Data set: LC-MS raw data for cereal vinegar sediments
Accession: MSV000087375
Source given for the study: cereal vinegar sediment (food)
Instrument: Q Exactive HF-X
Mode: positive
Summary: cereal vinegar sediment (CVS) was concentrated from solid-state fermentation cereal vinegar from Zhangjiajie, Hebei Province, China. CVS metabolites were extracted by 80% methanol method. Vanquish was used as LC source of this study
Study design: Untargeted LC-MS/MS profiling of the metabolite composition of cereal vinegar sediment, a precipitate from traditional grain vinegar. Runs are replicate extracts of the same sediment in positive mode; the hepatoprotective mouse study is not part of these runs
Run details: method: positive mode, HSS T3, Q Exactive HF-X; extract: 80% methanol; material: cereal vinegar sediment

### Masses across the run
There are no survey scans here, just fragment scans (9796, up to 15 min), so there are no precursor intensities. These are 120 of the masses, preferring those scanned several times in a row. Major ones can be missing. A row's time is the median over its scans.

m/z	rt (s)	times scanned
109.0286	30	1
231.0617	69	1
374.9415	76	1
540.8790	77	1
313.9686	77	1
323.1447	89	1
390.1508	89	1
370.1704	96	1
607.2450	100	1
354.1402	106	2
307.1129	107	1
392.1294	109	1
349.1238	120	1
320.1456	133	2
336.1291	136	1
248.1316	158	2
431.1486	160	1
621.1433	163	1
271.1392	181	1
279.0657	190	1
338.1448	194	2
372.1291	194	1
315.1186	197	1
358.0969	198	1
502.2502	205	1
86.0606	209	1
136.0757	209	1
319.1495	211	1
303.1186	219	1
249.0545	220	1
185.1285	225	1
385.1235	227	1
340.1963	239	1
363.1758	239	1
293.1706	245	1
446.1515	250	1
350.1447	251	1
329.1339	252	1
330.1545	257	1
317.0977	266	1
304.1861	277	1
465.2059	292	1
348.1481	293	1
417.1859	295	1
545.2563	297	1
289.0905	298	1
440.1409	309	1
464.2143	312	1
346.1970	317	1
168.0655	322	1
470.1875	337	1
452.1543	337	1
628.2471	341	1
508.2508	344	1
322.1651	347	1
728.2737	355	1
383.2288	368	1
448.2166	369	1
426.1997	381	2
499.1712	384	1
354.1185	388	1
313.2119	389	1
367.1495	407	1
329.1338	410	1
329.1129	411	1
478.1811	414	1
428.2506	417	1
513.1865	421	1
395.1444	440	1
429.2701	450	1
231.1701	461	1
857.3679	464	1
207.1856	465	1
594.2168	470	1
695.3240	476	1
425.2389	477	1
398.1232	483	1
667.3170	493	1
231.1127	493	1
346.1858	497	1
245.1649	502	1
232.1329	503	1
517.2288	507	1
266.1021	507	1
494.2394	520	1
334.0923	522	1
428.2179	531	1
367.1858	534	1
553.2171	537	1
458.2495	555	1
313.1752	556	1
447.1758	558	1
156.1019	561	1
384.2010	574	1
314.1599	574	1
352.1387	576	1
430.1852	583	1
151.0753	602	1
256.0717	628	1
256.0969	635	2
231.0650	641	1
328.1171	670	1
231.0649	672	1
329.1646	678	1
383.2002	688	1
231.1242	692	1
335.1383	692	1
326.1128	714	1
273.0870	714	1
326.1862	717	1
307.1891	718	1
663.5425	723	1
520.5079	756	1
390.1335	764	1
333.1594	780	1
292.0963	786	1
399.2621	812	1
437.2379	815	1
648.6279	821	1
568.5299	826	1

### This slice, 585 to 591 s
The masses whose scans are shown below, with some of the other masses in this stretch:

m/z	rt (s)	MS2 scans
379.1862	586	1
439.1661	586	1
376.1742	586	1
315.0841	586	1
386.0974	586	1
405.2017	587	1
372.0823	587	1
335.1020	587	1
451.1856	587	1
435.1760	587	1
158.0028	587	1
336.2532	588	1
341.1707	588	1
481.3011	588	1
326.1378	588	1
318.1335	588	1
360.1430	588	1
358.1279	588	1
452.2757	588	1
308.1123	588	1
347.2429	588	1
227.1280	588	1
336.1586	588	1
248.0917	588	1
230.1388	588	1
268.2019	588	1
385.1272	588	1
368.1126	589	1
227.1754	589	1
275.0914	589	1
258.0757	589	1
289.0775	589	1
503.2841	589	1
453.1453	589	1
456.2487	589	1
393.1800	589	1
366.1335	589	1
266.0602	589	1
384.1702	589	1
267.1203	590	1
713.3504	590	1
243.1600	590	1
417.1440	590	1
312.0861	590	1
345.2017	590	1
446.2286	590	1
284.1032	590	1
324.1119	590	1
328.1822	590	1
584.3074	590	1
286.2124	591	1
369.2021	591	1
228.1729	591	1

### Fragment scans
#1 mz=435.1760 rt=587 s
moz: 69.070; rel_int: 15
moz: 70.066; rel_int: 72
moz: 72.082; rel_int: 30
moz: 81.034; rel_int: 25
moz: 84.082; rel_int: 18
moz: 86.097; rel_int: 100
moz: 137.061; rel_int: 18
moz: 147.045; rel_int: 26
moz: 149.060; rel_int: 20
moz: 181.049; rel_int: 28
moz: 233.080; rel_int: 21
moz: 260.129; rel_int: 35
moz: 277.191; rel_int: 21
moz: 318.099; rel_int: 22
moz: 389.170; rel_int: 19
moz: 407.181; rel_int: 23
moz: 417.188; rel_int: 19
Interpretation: Low-mass fragments fit 86.097 C5H12N+, 81.034 C5H5O+, 72.082 C4H10N+, 70.066 C4H8N+, 69.070 C5H9+. Often a marker: 86.097 (leucine or isoleucine immonium), 70.066 (proline immonium); isomers are possible.

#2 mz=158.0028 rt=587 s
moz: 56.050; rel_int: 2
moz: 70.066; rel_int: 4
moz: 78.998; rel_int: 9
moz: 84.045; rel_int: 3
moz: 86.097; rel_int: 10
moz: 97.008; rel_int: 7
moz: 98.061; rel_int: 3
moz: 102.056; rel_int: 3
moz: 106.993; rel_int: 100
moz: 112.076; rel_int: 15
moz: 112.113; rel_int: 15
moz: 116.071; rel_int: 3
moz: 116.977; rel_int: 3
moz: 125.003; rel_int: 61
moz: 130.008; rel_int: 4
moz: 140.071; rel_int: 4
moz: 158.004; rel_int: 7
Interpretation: Unknown.

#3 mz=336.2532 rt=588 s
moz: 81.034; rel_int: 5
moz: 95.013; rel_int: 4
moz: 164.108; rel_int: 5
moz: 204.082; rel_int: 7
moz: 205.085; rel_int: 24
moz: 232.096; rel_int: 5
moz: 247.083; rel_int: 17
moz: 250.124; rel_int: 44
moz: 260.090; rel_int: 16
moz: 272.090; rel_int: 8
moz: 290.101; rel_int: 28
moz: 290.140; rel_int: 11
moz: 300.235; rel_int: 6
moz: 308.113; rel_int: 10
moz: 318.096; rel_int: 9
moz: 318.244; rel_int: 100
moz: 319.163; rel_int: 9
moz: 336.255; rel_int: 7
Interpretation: C20H34NO3+; most likely C20H33NO3 as [M+H]+. No structure assigned.

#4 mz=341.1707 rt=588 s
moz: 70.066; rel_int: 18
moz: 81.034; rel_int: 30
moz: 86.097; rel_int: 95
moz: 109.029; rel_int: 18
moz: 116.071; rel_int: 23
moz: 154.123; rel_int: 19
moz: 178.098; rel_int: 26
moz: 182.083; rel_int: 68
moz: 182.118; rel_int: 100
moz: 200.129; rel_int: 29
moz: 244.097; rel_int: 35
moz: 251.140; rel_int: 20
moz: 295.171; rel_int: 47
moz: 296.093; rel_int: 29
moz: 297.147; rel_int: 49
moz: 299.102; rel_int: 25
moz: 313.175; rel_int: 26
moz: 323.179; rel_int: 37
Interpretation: Tentative composition C16H25N2O6+. Another ion of the same compound would help confirm this. (p = 0.55).
Peak assignments:
297.147 C14H21N2O5+
251.140 C13H19N2O3+
244.097 C14H14NO3+
200.129 C10H18NO3+
182.118 C10H16NO2+
182.083 C9H12NO3+
154.123 C9H16NO+
116.071 C5H10NO2+
109.029 C6H5O2+
86.097 C5H12N+
81.034 C5H5O+
70.066 C4H8N+

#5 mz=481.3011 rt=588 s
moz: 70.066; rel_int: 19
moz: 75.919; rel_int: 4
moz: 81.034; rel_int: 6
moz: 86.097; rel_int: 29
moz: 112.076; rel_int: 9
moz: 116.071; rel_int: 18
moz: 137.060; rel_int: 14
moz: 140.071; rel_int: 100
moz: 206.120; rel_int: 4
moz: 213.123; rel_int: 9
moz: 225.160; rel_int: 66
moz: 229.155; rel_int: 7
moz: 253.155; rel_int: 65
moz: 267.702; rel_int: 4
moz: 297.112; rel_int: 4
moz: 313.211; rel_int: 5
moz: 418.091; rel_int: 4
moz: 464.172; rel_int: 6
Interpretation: C24H41N4O6+; most likely C24H40N4O6 as [M+H]+. No structure assigned. (p = 0.95). Class: Polypeptides.
Peak assignments:
313.211 C11H29N4O6+
253.155 C13H21N2O3+
229.155 C11H21N2O3+
225.160 C12H21N2O2+
140.071 C7H10NO2+
137.060 C8H9O2+
116.071 C5H10NO2+
112.076 C6H10NO+
86.097 C5H12N+
81.034 C5H5O+
70.066 C4H8N+

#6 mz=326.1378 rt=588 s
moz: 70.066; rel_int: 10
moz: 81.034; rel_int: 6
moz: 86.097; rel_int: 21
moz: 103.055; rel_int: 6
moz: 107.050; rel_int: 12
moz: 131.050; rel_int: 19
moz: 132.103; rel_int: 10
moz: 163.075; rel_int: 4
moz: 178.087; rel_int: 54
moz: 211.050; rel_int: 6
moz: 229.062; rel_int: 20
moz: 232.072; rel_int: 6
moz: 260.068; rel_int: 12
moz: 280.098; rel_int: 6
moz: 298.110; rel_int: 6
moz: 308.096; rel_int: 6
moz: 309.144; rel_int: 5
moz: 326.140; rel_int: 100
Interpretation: Tentative composition C19H20NO4+. This scan alone may not settle the call. (p = 0.71).
Peak assignments:
326.140 C19H20NO4+ precursor
298.110 C17H16NO4+
280.098 C17H14NO3+
178.087 C10H12NO2+
131.050 C9H7O+
107.050 C7H7O+
103.055 C8H7+
86.097 C5H12N+
81.034 C5H5O+
70.066 C4H8N+

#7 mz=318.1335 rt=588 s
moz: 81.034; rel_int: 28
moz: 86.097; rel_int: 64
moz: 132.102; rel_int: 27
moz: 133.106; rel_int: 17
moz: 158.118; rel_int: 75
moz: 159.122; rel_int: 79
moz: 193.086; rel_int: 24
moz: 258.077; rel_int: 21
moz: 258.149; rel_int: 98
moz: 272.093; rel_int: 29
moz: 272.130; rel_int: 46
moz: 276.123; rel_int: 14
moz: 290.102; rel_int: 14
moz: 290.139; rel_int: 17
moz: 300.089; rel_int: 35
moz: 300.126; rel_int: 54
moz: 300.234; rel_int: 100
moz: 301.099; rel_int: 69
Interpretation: C17H20NO5+; most likely C17H19NO5 as [M+H]+. No structure assigned.

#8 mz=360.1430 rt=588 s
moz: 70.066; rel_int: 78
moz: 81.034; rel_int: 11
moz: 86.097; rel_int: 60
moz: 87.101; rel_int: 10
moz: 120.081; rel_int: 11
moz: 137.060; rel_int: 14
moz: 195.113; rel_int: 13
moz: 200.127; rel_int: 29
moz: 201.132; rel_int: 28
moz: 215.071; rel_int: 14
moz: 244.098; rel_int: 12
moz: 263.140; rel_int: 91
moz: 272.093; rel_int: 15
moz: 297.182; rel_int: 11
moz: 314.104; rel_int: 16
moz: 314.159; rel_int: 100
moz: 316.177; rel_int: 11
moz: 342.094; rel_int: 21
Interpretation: Low-mass fragments fit 120.081 C8H10N+, 86.097 C5H12N+, 81.034 C5H5O+, 70.066 C4H8N+. Often a marker: 86.097 (leucine or isoleucine immonium), 70.066 (proline immonium); isomers are possible.

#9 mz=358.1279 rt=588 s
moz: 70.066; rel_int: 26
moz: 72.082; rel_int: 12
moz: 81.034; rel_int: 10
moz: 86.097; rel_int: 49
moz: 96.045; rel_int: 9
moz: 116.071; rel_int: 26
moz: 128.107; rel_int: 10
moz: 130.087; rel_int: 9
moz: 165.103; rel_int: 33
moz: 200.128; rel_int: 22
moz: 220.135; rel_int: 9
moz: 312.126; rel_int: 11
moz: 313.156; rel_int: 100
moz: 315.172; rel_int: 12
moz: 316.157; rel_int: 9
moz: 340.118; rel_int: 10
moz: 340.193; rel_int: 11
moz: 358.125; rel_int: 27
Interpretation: Tentative composition C19H20NO6+.

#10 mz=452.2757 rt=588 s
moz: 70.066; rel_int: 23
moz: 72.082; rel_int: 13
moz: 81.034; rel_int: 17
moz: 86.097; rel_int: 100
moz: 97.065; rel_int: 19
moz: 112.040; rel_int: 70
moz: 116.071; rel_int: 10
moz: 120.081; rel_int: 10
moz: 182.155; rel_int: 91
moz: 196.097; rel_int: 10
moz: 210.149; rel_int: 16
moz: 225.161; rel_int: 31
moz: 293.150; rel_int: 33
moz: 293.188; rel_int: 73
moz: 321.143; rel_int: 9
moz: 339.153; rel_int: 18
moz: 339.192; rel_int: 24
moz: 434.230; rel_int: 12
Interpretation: Tentative formulas, best first: C23H38N3O6+, score 0.42. Low-mass fragments fit 120.081 C8H10N+, 116.071 C5H10NO2+, 112.040 C5H6NO2+, 97.065 C6H9O+, 86.097 C5H12N+, 81.034 C5H5O+, 72.082 C4H10N+, 70.066 C4H8N+. Often a marker: 86.097 (leucine or isoleucine immonium), 70.066 (proline immonium); isomers are possible.

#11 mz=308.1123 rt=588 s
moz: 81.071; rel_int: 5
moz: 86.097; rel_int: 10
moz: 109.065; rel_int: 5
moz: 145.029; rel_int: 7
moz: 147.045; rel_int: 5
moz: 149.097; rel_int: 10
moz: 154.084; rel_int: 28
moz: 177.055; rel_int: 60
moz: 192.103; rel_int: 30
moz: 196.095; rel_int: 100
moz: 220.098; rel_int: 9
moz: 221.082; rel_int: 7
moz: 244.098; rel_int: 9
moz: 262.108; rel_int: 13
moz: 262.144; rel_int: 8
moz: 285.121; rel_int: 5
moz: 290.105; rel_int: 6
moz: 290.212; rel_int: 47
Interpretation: Composition C15H18NO6+; not identified further.

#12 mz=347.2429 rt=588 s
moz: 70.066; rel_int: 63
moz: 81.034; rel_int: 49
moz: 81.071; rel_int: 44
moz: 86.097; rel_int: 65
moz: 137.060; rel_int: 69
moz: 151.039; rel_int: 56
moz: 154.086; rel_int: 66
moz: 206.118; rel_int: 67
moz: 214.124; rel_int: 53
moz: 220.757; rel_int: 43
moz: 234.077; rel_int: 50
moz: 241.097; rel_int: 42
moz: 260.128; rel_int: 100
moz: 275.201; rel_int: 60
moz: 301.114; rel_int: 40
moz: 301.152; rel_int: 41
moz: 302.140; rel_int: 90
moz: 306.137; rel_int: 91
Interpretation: Low-mass fragments fit 86.097 C5H12N+, 81.071 C6H9+, 81.034 C5H5O+, 70.066 C4H8N+. Often a marker: 86.097 (leucine or isoleucine immonium), 70.066 (proline immonium); isomers are possible.

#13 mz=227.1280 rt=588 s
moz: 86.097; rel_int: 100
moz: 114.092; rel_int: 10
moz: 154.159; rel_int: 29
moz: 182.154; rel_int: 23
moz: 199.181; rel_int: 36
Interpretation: Low-mass fragments fit 86.097 C5H12N+. Often a marker: 86.097 (leucine or isoleucine immonium); isomers are possible.

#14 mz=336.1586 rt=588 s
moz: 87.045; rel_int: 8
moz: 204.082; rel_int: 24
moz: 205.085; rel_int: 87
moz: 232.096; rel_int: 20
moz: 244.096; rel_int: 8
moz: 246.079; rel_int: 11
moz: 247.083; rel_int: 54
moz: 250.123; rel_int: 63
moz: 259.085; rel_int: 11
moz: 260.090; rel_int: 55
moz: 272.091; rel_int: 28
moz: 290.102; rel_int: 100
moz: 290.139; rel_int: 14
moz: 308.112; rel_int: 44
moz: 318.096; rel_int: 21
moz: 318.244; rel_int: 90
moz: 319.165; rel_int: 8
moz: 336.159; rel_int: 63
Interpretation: Low-mass fragments fit 87.045 C4H7O2+.

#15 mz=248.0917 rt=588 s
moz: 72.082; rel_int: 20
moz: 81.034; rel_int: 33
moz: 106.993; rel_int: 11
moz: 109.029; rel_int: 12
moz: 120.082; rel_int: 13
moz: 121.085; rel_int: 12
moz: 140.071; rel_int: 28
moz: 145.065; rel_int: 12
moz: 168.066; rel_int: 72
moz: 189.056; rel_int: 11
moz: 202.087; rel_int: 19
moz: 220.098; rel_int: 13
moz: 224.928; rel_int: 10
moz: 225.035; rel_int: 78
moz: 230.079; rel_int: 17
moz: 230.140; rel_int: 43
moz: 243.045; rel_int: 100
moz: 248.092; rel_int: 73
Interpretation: Composition C13H14NO4+; not identified further. This scan alone may not settle the call.

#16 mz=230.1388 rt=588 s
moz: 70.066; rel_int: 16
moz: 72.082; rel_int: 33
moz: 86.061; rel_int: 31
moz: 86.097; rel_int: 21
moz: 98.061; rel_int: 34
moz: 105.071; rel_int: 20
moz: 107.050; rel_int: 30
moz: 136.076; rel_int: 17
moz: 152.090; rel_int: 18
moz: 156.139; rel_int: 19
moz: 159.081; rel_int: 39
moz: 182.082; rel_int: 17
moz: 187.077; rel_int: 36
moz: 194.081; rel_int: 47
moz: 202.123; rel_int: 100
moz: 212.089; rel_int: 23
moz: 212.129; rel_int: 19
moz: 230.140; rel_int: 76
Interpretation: C11H20NO4+; most likely C11H19NO4 as [M+H]+. No structure assigned. (p = 0.72).
Peak assignments:
230.140 C11H20NO4+ precursor
212.129 C11H18NO3+
182.082 C9H12NO3+
159.081 C11H11O+
156.139 C9H18NO+
136.076 C8H10NO+
107.050 C7H7O+
105.071 C8H9+
98.061 C5H8NO+
86.097 C5H12N+
86.061 C4H8NO+
72.082 C4H10N+
70.066 C4H8N+

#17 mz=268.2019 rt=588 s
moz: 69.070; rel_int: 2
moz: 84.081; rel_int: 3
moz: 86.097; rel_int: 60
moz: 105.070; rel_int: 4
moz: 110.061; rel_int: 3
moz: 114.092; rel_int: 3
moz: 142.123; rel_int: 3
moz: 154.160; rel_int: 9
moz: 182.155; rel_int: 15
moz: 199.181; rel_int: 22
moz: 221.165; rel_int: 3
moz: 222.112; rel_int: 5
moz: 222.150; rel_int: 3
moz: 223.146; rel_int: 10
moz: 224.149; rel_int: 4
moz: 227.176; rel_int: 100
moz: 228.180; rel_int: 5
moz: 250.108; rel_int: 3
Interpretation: Composition C14H26N3O2+; not identified further. (p = 0.96).
Peak assignments:
227.176 C12H23N2O2+
223.146 C12H19N2O2+
199.181 C11H23N2O+
182.155 C11H20NO+
154.160 C10H20N+
86.097 C5H12N+

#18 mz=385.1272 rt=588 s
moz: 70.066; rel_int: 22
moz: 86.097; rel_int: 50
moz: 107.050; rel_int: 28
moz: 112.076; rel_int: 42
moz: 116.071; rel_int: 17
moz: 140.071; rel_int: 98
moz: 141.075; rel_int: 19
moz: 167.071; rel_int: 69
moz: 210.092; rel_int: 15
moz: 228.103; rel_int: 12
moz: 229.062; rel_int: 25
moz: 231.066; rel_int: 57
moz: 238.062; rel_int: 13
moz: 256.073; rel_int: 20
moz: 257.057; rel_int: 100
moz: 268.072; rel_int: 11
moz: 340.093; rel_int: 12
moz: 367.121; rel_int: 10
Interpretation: Low-mass fragments fit 140.071 C7H10NO2+, 116.071 C5H10NO2+, 112.076 C6H10NO+, 107.050 C7H7O+, 86.097 C5H12N+, 70.066 C4H8N+. Often a marker: 86.097 (leucine or isoleucine immonium), 70.066 (proline immonium); isomers are possible.

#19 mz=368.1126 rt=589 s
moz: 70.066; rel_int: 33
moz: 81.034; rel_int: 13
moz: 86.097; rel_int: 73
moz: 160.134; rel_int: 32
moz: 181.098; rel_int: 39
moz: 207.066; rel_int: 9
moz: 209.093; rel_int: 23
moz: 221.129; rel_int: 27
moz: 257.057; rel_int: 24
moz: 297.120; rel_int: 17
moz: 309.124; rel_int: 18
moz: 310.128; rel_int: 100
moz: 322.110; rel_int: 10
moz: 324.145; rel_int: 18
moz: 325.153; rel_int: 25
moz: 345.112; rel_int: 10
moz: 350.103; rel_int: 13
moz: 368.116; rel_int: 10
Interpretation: Precursor loses H2O to 350.103. Low-mass fragments fit 160.134 C8H18NO2+, 86.097 C5H12N+, 81.034 C5H5O+, 70.066 C4H8N+. Often a marker: 86.097 (leucine or isoleucine immonium), 70.066 (proline immonium); isomers are possible.

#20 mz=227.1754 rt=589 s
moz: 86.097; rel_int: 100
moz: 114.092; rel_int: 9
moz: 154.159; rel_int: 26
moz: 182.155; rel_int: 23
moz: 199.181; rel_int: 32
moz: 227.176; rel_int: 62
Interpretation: Tentatively Cyclo(L-leucyl-leucyl), CC(C)CC1NC(=O)C(CC(C)C)NC1=O or a related isomer (C12H22N2O2, [M+H]+). (p = 0.51). Class: Carboxylic acids and derivatives.
Peak assignments:
227.176 C12H23N2O2+ precursor
199.181 C11H23N2O+
182.155 C11H20NO+
154.159 C10H20N+
114.092 C6H12NO+
86.097 C5H12N+

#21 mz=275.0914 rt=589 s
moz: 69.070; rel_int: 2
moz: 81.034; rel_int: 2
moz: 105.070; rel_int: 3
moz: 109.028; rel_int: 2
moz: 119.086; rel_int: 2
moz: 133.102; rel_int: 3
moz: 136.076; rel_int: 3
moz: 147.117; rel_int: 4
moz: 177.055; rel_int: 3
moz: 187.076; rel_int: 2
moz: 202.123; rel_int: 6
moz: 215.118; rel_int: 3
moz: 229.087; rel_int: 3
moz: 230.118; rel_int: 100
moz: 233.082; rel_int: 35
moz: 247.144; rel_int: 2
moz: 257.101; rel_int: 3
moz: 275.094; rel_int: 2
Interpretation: Tentative composition C15H15O5+. This scan alone may not settle the call.

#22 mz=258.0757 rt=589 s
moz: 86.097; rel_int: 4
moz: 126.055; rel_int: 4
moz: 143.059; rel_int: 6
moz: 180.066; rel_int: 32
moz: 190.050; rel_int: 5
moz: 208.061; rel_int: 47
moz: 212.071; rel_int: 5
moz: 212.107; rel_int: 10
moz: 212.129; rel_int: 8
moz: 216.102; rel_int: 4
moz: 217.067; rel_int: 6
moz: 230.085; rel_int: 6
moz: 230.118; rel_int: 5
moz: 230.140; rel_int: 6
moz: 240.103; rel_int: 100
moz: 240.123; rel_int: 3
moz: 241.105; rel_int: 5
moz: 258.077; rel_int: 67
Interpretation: Tentative composition C14H12NO4+. This spectrum alone may not be enough to confirm it.

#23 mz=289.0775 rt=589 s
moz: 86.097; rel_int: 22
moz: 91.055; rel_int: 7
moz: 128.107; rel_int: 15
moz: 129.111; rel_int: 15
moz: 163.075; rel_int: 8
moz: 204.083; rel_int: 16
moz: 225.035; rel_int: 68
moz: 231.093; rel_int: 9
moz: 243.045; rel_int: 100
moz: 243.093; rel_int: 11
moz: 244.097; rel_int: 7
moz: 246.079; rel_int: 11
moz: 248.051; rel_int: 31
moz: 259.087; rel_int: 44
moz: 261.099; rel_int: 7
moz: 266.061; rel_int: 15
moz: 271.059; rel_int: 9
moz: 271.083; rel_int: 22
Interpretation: Low-mass fragments fit 86.097 C5H12N+. Often a marker: 86.097 (leucine or isoleucine immonium); isomers are possible.

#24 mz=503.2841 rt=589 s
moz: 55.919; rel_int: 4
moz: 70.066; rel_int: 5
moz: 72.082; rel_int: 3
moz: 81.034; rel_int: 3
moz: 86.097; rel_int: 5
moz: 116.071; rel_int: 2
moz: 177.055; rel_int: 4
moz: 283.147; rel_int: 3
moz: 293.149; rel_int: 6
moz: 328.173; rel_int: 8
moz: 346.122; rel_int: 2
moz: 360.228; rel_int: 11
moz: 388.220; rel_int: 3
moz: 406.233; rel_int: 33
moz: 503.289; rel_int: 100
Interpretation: Elutes with scan 5, and the two masses fit one molecule, C24H40N4O6, as [M+H]+ there and [M+Na]+ here. That would make the ion C24H40N4NaO6+.
Peak assignments:
503.289 C24H40N4NaO6+ precursor
406.233 C19H33N3NaO5+
360.228 C18H31N3NaO3+
293.149 C13H22N2NaO4+
177.055 C10H9O3+
116.071 C5H10NO2+
86.097 C5H12N+
81.034 C5H5O+
72.082 C4H10N+
70.066 C4H8N+

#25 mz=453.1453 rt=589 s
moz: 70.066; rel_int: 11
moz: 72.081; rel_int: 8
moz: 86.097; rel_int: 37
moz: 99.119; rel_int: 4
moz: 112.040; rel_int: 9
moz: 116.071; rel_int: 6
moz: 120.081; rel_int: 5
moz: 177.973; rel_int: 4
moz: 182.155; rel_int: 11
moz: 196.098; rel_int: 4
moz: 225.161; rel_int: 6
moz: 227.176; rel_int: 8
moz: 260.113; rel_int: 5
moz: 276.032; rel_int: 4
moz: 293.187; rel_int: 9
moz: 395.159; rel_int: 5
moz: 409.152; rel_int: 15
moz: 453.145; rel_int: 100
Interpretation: Low-mass fragments fit 120.081 C8H10N+, 116.071 C5H10NO2+, 112.040 C5H6NO2+, 86.097 C5H12N+, 72.081 C4H10N+, 70.066 C4H8N+. Often a marker: 86.097 (leucine or isoleucine immonium), 70.066 (proline immonium); isomers are possible.

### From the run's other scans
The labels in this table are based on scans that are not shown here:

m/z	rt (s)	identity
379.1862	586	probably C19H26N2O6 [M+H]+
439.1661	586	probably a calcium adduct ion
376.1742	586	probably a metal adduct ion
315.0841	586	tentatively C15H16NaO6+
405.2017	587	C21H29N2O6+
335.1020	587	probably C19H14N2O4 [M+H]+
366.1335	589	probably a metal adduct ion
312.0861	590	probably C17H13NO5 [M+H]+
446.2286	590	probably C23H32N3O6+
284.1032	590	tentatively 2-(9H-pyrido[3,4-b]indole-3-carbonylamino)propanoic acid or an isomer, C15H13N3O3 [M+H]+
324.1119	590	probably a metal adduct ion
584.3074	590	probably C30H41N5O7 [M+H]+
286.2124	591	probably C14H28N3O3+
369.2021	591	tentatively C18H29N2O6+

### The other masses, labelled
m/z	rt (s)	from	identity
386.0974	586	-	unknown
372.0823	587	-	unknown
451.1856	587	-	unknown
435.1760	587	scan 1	unknown
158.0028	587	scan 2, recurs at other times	unknown (perhaps background, or a peak's tail)
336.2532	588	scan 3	probably C20H33NO3 [M+H]+
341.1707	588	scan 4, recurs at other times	tentatively C16H25N2O6+ (perhaps background, or a peak's tail)
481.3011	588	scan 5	probably C24H40N4O6 [M+H]+
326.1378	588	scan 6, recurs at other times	tentatively C19H20NO4+ (perhaps background, or a peak's tail)
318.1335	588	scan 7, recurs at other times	probably C17H19NO5 [M+H]+ (perhaps background, or a peak's tail)
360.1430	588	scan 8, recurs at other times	unknown (perhaps background, or a peak's tail)
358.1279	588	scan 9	tentatively C19H20NO6+
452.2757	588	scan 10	unknown
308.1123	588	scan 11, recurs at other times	probably C15H18NO6+ (perhaps background, or a peak's tail)
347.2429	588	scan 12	unknown
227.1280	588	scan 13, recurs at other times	unknown (perhaps background, or a peak's tail)
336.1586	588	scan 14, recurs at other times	unknown (perhaps background, or a peak's tail)
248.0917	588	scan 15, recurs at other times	probably C13H14NO4+ (perhaps background, or a peak's tail)
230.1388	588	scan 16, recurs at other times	probably C11H19NO4 [M+H]+ (perhaps background, or a peak's tail)
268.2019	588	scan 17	C14H26N3O2+
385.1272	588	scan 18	unknown
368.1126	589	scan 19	unknown
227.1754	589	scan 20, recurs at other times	tentatively Cyclo(L-leucyl-leucyl) or an isomer, C12H22N2O2 [M+H]+ (perhaps background, or a peak's tail)
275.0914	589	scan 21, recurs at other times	tentatively C15H15O5+ (perhaps background, or a peak's tail)
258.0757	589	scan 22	tentatively C14H12NO4+
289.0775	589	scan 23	unknown
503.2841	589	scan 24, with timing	probably [M+Na]+ of the molecule that gives 481.3011 (C24H40N4O6)
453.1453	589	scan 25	unknown
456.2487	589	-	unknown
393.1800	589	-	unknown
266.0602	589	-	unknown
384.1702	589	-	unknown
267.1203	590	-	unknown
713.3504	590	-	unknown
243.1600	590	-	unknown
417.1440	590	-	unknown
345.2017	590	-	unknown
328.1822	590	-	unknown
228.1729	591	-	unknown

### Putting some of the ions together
- At 588 s, 2 masses probably come from one molecule, C24H40N4O6: 481.3011 [M+H]+ and 503.2841 [M+Na]+.